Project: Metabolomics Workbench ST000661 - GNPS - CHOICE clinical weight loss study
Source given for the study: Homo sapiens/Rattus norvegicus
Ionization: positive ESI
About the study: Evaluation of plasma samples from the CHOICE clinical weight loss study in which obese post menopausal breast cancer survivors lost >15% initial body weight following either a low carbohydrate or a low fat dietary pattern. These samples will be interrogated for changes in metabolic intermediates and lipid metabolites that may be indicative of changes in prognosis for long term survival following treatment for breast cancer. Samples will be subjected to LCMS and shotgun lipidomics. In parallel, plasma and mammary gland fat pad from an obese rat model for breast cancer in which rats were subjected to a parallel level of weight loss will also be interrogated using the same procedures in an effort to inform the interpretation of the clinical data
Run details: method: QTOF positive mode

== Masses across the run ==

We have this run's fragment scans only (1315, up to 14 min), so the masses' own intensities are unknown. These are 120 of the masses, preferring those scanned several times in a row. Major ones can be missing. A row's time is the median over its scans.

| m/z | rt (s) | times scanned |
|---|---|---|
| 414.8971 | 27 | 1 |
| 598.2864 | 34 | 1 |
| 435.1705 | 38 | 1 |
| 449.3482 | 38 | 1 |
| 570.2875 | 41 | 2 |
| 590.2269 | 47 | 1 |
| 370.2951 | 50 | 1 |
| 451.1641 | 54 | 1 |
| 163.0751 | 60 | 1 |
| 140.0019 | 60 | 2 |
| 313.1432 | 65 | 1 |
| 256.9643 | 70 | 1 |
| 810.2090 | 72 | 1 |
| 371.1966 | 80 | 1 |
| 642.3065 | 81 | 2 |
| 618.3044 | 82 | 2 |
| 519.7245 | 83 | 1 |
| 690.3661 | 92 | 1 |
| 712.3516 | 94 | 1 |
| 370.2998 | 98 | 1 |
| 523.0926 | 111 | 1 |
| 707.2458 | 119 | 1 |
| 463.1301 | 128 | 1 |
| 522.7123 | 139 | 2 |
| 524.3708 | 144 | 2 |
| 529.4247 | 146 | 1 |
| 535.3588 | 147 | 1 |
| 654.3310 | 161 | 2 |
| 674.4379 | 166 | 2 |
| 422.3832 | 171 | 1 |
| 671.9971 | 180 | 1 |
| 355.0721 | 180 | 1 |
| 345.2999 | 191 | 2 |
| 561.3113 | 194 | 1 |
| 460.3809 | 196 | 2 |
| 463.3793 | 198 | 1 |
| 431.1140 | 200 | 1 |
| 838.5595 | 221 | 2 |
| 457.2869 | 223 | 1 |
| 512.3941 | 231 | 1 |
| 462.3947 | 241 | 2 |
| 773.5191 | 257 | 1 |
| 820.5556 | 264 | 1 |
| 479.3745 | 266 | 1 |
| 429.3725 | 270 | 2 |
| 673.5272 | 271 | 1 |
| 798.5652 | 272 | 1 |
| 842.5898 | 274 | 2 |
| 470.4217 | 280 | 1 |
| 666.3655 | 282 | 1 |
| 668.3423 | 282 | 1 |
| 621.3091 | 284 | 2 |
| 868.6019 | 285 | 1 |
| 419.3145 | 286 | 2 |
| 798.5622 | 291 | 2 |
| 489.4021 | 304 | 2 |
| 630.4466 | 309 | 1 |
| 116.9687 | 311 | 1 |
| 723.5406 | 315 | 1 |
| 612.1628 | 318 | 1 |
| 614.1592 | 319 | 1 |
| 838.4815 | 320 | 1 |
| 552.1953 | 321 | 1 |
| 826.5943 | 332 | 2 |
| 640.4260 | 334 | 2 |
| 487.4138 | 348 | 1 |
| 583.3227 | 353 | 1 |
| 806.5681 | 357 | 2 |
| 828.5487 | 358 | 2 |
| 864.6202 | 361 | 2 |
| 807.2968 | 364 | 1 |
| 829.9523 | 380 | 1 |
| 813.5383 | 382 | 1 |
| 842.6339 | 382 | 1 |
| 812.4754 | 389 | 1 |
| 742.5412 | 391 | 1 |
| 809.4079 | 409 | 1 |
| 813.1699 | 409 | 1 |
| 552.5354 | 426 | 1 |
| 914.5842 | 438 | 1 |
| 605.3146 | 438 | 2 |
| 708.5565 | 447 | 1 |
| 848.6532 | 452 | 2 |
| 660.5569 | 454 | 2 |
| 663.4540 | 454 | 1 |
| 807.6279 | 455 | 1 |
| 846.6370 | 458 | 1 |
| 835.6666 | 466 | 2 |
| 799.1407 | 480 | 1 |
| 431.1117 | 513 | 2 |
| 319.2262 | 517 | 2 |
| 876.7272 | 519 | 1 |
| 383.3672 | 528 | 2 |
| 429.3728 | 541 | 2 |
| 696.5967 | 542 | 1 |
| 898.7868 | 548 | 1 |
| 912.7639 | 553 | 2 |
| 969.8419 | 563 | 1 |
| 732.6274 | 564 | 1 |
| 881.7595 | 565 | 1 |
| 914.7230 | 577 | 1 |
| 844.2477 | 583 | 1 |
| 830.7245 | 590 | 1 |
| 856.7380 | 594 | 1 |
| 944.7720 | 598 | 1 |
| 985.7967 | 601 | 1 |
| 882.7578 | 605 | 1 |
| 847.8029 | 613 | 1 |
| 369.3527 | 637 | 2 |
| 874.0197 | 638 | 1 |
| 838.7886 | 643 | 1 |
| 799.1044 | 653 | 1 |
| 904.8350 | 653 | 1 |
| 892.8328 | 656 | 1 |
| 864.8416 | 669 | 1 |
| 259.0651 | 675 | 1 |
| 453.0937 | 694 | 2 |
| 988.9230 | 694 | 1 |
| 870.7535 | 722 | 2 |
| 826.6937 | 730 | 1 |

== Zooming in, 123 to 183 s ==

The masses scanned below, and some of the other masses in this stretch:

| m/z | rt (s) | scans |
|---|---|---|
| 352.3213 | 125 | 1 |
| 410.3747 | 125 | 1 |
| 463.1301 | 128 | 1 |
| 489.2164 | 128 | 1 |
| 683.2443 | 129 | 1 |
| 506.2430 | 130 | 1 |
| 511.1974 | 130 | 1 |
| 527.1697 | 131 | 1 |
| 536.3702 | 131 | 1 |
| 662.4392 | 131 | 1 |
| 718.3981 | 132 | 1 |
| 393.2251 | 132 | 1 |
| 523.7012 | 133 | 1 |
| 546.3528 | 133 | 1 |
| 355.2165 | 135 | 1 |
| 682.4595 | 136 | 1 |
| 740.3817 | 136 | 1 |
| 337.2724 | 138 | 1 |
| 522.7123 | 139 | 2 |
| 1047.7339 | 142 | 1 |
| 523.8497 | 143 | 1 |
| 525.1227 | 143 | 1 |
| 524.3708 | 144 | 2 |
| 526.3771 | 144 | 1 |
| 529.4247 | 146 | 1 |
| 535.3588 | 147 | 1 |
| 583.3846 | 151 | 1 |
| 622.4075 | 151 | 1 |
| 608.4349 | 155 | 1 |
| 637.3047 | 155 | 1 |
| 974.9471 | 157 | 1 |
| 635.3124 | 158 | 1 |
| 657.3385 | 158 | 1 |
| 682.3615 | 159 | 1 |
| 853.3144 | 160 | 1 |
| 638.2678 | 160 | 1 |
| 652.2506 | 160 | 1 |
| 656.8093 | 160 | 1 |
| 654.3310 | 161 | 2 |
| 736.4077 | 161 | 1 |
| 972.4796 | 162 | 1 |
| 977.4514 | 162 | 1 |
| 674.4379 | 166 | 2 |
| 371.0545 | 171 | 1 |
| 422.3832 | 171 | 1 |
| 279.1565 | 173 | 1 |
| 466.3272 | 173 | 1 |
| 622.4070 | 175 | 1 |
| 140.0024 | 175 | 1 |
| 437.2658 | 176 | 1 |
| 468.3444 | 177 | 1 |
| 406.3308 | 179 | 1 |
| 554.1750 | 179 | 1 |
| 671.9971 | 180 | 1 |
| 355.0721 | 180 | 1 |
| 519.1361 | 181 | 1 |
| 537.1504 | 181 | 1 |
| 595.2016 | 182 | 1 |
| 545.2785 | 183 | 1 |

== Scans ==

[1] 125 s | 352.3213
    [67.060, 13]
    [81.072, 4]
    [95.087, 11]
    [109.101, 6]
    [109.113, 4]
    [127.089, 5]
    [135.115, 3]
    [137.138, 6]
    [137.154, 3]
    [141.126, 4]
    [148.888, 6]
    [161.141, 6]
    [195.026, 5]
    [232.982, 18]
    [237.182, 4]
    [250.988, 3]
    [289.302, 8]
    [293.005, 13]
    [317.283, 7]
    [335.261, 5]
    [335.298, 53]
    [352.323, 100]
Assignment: Mass differences fit H2O + NH3 to 317.283. Fragments with one fitting formula: 109.101 C8H13+.

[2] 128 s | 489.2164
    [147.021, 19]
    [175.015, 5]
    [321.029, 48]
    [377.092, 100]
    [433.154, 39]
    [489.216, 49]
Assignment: Best ion formula, uncertain: C23H39O7P2+. This ion alone may not settle the call. (p = 0.79).
Peak formulas, by exact mass:
- m/z 489.216 C23H39O7P2+ precursor
- m/z 433.154 C19H31O7P2+ (C4H8 lost)
- m/z 377.092 C15H23O7P2+
- m/z 321.029 C11H15O7P2+
- m/z 175.015 C6H8O4P+
- m/z 147.021 C5H8O3P+

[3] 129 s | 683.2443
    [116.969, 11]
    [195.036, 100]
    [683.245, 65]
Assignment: Unassigned.

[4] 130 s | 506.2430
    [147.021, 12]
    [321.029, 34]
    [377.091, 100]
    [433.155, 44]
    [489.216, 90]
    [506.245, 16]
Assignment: Ion C23H42NO7P2+, likely [M+NH4]+ of C23H38O7P2; structure open. (p = 0.81).
Chance of each structure for C23H38O7P2 [M+NH4]+:
- CC(C)(C)c1cc(C(C)(C)C)c(OP2OCC3(CO2)COP(=O)(O)OC3)c(C(C)(C)C)c1 (in silico) (18%)
- something else (82%)
Peak formulas, by exact mass:
- m/z 506.245 C23H42NO7P2+ precursor
- m/z 489.216 C23H39O7P2+ (NH3 lost)
- m/z 433.155 C19H31O7P2+ (C4H11N lost)
- m/z 377.091 C15H23O7P2+
- m/z 321.029 C11H15O7P2+
- m/z 147.021 C5H8O3P+

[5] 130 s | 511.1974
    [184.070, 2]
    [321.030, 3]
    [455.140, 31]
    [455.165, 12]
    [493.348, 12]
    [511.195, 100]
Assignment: Comes out with scan 4, and together they fit one molecule, C23H38O7P2, as [M+NH4]+ there and [M+Na]+ here. The ion is then C23H38NaO7P2+.
Peak formulas, by exact mass:
- m/z 511.195 C23H38NaO7P2+ precursor
- m/z 455.140 C19H30NaO7P2+ (C4H8 lost)
- m/z 321.030 C11H15O7P2+

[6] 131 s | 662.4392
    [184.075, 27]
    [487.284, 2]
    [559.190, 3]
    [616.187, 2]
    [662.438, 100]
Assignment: Best ion formula, uncertain: C34H65NO9P+. (p = 0.81). Class: Glycerophospholipids.
Peak formulas, by exact mass:
- m/z 662.438 C34H65NO9P+ precursor
- m/z 487.284 C25H44O7P+

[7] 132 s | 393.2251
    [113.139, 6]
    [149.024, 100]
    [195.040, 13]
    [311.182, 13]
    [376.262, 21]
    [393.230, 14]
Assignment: Best ion formula, uncertain: C22H33O6+. A better scan would help confirm this. (p = 0.86).
Peak formulas, by exact mass:
- m/z 393.230 C22H33O6+ precursor
- m/z 149.024 C8H5O3+

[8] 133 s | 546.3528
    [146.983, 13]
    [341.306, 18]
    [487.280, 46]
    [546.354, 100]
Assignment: Likely the lipid LPC 18:0 (C26H54NO7P, [M+Na]+). (p = 0.74).
Peak formulas, by exact mass:
- m/z 546.354 C26H54NNaO7P+ precursor
- m/z 487.280 C23H45NaO7P+ (C3H9N lost)
- m/z 341.306 C21H41O3+
- m/z 146.983 C2H5NaO4P+

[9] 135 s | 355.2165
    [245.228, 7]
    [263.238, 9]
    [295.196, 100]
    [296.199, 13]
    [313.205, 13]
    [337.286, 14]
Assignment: Mass differences fit C2H2O to 313.205, C2H4O2 to 295.196.

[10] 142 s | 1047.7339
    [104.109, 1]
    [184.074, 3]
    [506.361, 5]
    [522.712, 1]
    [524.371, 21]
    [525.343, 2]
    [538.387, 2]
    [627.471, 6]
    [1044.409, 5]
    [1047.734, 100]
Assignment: Composition C52H109N2O14P2+; not identified further.

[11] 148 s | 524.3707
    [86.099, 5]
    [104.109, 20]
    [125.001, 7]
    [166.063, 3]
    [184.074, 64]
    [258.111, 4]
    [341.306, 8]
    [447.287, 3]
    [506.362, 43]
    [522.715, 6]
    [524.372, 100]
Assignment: LPC 18:0, C26H54NO7P, [M+H]+ (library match). (lysophosphatidylcholine).
Peak formulas, by exact mass:
- m/z 524.372 C26H55NO7P+ precursor
- m/z 506.362 C26H53NO6P+ (H2O lost)
- m/z 447.287 C23H44O6P+
- m/z 341.306 C21H41O3+
- m/z 184.074 C5H15NO4P+
- m/z 166.063 C5H13NO3P+
- m/z 125.001 C2H6O4P+

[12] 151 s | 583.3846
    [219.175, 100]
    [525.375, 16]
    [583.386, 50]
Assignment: Best ion formula, uncertain: C33H51N4O5+. (p = 0.57).
Chance of each structure for C33H47N3O5 [M+NH4]+:
- CC(C)(C)c1cc(Cn2c(=O)[nH]c(=O)n(Cc3cc(C(C)(C)C)c(O)c(C(C)(C)C)c3)c2=O)cc(C(C)(C)C)c1O (46%)
- something else (54%)
Peak formulas, by exact mass:
- m/z 583.386 C33H51N4O5+ precursor
- m/z 219.175 C15H23O+

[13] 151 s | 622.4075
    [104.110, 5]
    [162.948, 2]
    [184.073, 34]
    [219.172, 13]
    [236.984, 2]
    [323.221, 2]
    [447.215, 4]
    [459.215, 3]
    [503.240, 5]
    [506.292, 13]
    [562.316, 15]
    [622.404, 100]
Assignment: Best ion formula, uncertain: C31H61NO9P+. This ion alone may not settle the call.

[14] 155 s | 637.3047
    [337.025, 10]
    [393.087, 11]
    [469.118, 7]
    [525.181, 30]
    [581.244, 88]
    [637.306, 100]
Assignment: Best ion formula, uncertain: C33H51O8P2+. This ion alone may not settle the call. (p = 0.76).
Peak formulas, by exact mass:
- m/z 637.306 C33H51O8P2+ precursor
- m/z 581.244 C29H43O8P2+ (C4H8 lost)
- m/z 525.181 C25H35O8P2+
- m/z 469.118 C21H27O8P2+
- m/z 393.087 C15H23O8P2+

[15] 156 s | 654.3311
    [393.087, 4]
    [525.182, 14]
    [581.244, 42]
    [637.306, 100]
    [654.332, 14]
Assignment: Tentatively CC(C)(C)c1ccc(OP2(=O)OCC3(CO2)COP(=O)(Oc2ccc(C(C)(C)C)cc2C(C)(C)C)OC3)c(C(C)(C)C)c1 (C33H50O8P2, [M+NH4]+). (p = 0.63).
Chance of each structure for C33H50O8P2 [M+NH4]+:
- CC(C)(C)c1ccc(OP2(=O)OCC3(CO2)COP(=O)(Oc2ccc(C(C)(C)C)cc2C(C)(C)C)OC3)c(C(C)(C)C)c1 (63%)
- something else (37%)
Peak formulas, by exact mass:
- m/z 654.332 C33H54NO8P2+ precursor
- m/z 637.306 C33H51O8P2+ (NH3 lost)
- m/z 581.244 C29H43O8P2+ (C4H11N lost)
- m/z 525.182 C25H35O8P2+
- m/z 393.087 C15H23O8P2+

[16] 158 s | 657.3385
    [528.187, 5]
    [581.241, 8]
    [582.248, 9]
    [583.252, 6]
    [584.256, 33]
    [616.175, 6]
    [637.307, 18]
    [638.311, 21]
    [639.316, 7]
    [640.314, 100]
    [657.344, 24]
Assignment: Mass differences fit NH3 to 640.314.

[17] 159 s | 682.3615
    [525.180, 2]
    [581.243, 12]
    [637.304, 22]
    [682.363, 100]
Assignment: Candidate ion formulas, none certain: C31H56NO15+, score 0.17. Mass differences fit C2H7N to 637.304.

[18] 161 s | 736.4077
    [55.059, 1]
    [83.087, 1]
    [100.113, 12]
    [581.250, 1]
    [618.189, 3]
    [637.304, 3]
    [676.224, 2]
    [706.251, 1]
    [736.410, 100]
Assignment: Fragments with one fitting formula: 100.113 C6H14N+, 83.087 C6H11+.

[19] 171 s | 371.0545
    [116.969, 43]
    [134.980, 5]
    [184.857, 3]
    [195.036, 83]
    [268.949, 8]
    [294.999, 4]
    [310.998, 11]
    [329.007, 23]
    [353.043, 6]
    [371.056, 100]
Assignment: Reads as metal adduct ion. (p = 0.78)

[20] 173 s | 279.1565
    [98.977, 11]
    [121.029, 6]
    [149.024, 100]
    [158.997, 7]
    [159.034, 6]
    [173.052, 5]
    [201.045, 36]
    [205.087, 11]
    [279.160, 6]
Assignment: Likely calcium adduct ion: CaC10H27N2O4+. (p = 0.73)

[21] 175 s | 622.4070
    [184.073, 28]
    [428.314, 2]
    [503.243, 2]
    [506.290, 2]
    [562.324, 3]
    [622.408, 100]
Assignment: Ion C31H61NO9P+, likely [M+H]+ of C31H60NO9P; structure open. (p = 0.74).
Peak formulas, by exact mass:
- m/z 622.408 C31H61NO9P+ precursor
- m/z 506.290 C24H45NO8P+
- m/z 428.314 C20H47NO6P+
- m/z 184.073 C5H15NO4P+

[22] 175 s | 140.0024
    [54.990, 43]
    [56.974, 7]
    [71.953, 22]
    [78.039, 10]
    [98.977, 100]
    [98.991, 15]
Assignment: Reads as inorganic or metal-containing ion. (p = 0.80)

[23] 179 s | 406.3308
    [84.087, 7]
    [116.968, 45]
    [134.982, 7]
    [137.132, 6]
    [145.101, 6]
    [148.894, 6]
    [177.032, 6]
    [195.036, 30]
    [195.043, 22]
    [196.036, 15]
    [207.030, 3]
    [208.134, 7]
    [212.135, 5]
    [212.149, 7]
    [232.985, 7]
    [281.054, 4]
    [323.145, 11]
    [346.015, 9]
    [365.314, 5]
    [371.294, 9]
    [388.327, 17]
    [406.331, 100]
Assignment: Best ion formula, uncertain: C25H44NO3+. A better scan would help confirm this.

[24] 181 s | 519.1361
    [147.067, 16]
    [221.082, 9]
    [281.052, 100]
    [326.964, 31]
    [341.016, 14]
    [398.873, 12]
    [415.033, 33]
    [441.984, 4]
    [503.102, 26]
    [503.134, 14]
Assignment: Reads as siloxane background ion. (p = 0.95)

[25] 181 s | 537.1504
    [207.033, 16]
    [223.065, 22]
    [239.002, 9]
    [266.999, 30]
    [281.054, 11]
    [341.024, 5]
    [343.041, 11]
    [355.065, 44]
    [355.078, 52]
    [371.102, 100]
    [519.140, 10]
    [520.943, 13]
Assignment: Reads as siloxane background ion. (p = 0.95)

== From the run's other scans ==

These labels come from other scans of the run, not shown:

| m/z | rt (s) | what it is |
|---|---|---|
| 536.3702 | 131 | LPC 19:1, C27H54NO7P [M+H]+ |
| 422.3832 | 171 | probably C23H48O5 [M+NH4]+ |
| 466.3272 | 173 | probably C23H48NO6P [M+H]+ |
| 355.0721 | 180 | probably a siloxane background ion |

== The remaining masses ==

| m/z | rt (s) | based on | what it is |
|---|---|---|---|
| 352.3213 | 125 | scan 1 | no label |
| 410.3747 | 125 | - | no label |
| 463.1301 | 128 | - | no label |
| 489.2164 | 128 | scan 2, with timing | probably [M+H]+ of the molecule that gives 506.2430 (C23H38O7P2) |
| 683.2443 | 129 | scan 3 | no label |
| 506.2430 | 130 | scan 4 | probably C23H38O7P2 [M+NH4]+ |
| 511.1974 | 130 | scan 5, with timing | probably [M+Na]+ of the molecule that gives 506.2430 (C23H38O7P2) |
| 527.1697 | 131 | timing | probably [M+K]+ of the molecule that gives 506.2430 (C23H38O7P2) |
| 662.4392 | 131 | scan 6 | tentatively C34H65NO9P+ |
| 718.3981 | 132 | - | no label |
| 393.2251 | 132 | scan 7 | tentatively C22H33O6+ |
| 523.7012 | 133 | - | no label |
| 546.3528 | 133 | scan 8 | likely LPC 18:0, C26H54NO7P [M+Na]+ |
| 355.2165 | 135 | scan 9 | no label |
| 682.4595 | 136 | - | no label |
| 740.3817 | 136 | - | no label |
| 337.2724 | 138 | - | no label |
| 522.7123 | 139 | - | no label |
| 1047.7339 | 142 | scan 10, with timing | probably [2M+H]+ of the molecule that gives 524.3708 (putatively LPC 18:0) |
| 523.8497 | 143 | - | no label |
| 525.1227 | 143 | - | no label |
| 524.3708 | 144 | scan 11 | putatively LPC 18:0, C26H54NO7P [M+H]+ |
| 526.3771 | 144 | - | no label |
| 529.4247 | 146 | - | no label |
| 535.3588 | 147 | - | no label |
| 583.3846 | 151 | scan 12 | tentatively C33H51N4O5+ |
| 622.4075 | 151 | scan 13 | tentatively C31H61NO9P+ |
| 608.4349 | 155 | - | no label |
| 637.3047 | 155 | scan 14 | tentatively C33H51O8P2+ |
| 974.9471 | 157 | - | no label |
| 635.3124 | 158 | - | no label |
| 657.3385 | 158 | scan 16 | no label |
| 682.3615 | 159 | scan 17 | no label |
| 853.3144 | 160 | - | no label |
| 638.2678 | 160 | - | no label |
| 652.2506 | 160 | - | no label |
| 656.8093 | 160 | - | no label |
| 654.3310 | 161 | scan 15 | tentatively CC(C)(C)c1ccc(OP2(=O)OCC3(CO2)COP(=O)(Oc2ccc(C(C)(C)C)cc2C(C)(C)C)OC3)c(C(C)(C)C)c1, C33H50O8P2 [M+NH4]+, usually a lab contaminant |
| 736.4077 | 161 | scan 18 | no label |
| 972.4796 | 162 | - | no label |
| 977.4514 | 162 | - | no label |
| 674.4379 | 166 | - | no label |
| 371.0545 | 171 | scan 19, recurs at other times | probably a metal adduct ion (perhaps background, or a peak's tail) |
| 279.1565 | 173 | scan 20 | probably a calcium adduct ion |
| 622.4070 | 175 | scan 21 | probably C31H60NO9P [M+H]+ |
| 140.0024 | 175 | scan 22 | probably an inorganic or metal-containing ion |
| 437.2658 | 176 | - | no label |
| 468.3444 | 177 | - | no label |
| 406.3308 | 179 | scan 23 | tentatively C25H44NO3+ |
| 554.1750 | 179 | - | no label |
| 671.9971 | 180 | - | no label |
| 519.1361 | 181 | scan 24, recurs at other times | probably a siloxane background ion (perhaps background, or a peak's tail) |
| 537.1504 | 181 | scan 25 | probably a siloxane background ion |
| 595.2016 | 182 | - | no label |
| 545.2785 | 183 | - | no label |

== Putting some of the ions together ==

- At 130 s, 4 masses probably come from one molecule, C23H38O7P2: 506.2430 [M+NH4]+, 489.2164 [M+H]+, 511.1974 [M+Na]+ and 527.1697 [M+K]+.
- At 144 s, 2 masses probably come from one molecule, putatively LPC 18:0 (C26H54NO7P): 524.3708 [M+H]+ and 1047.7339 [2M+H]+.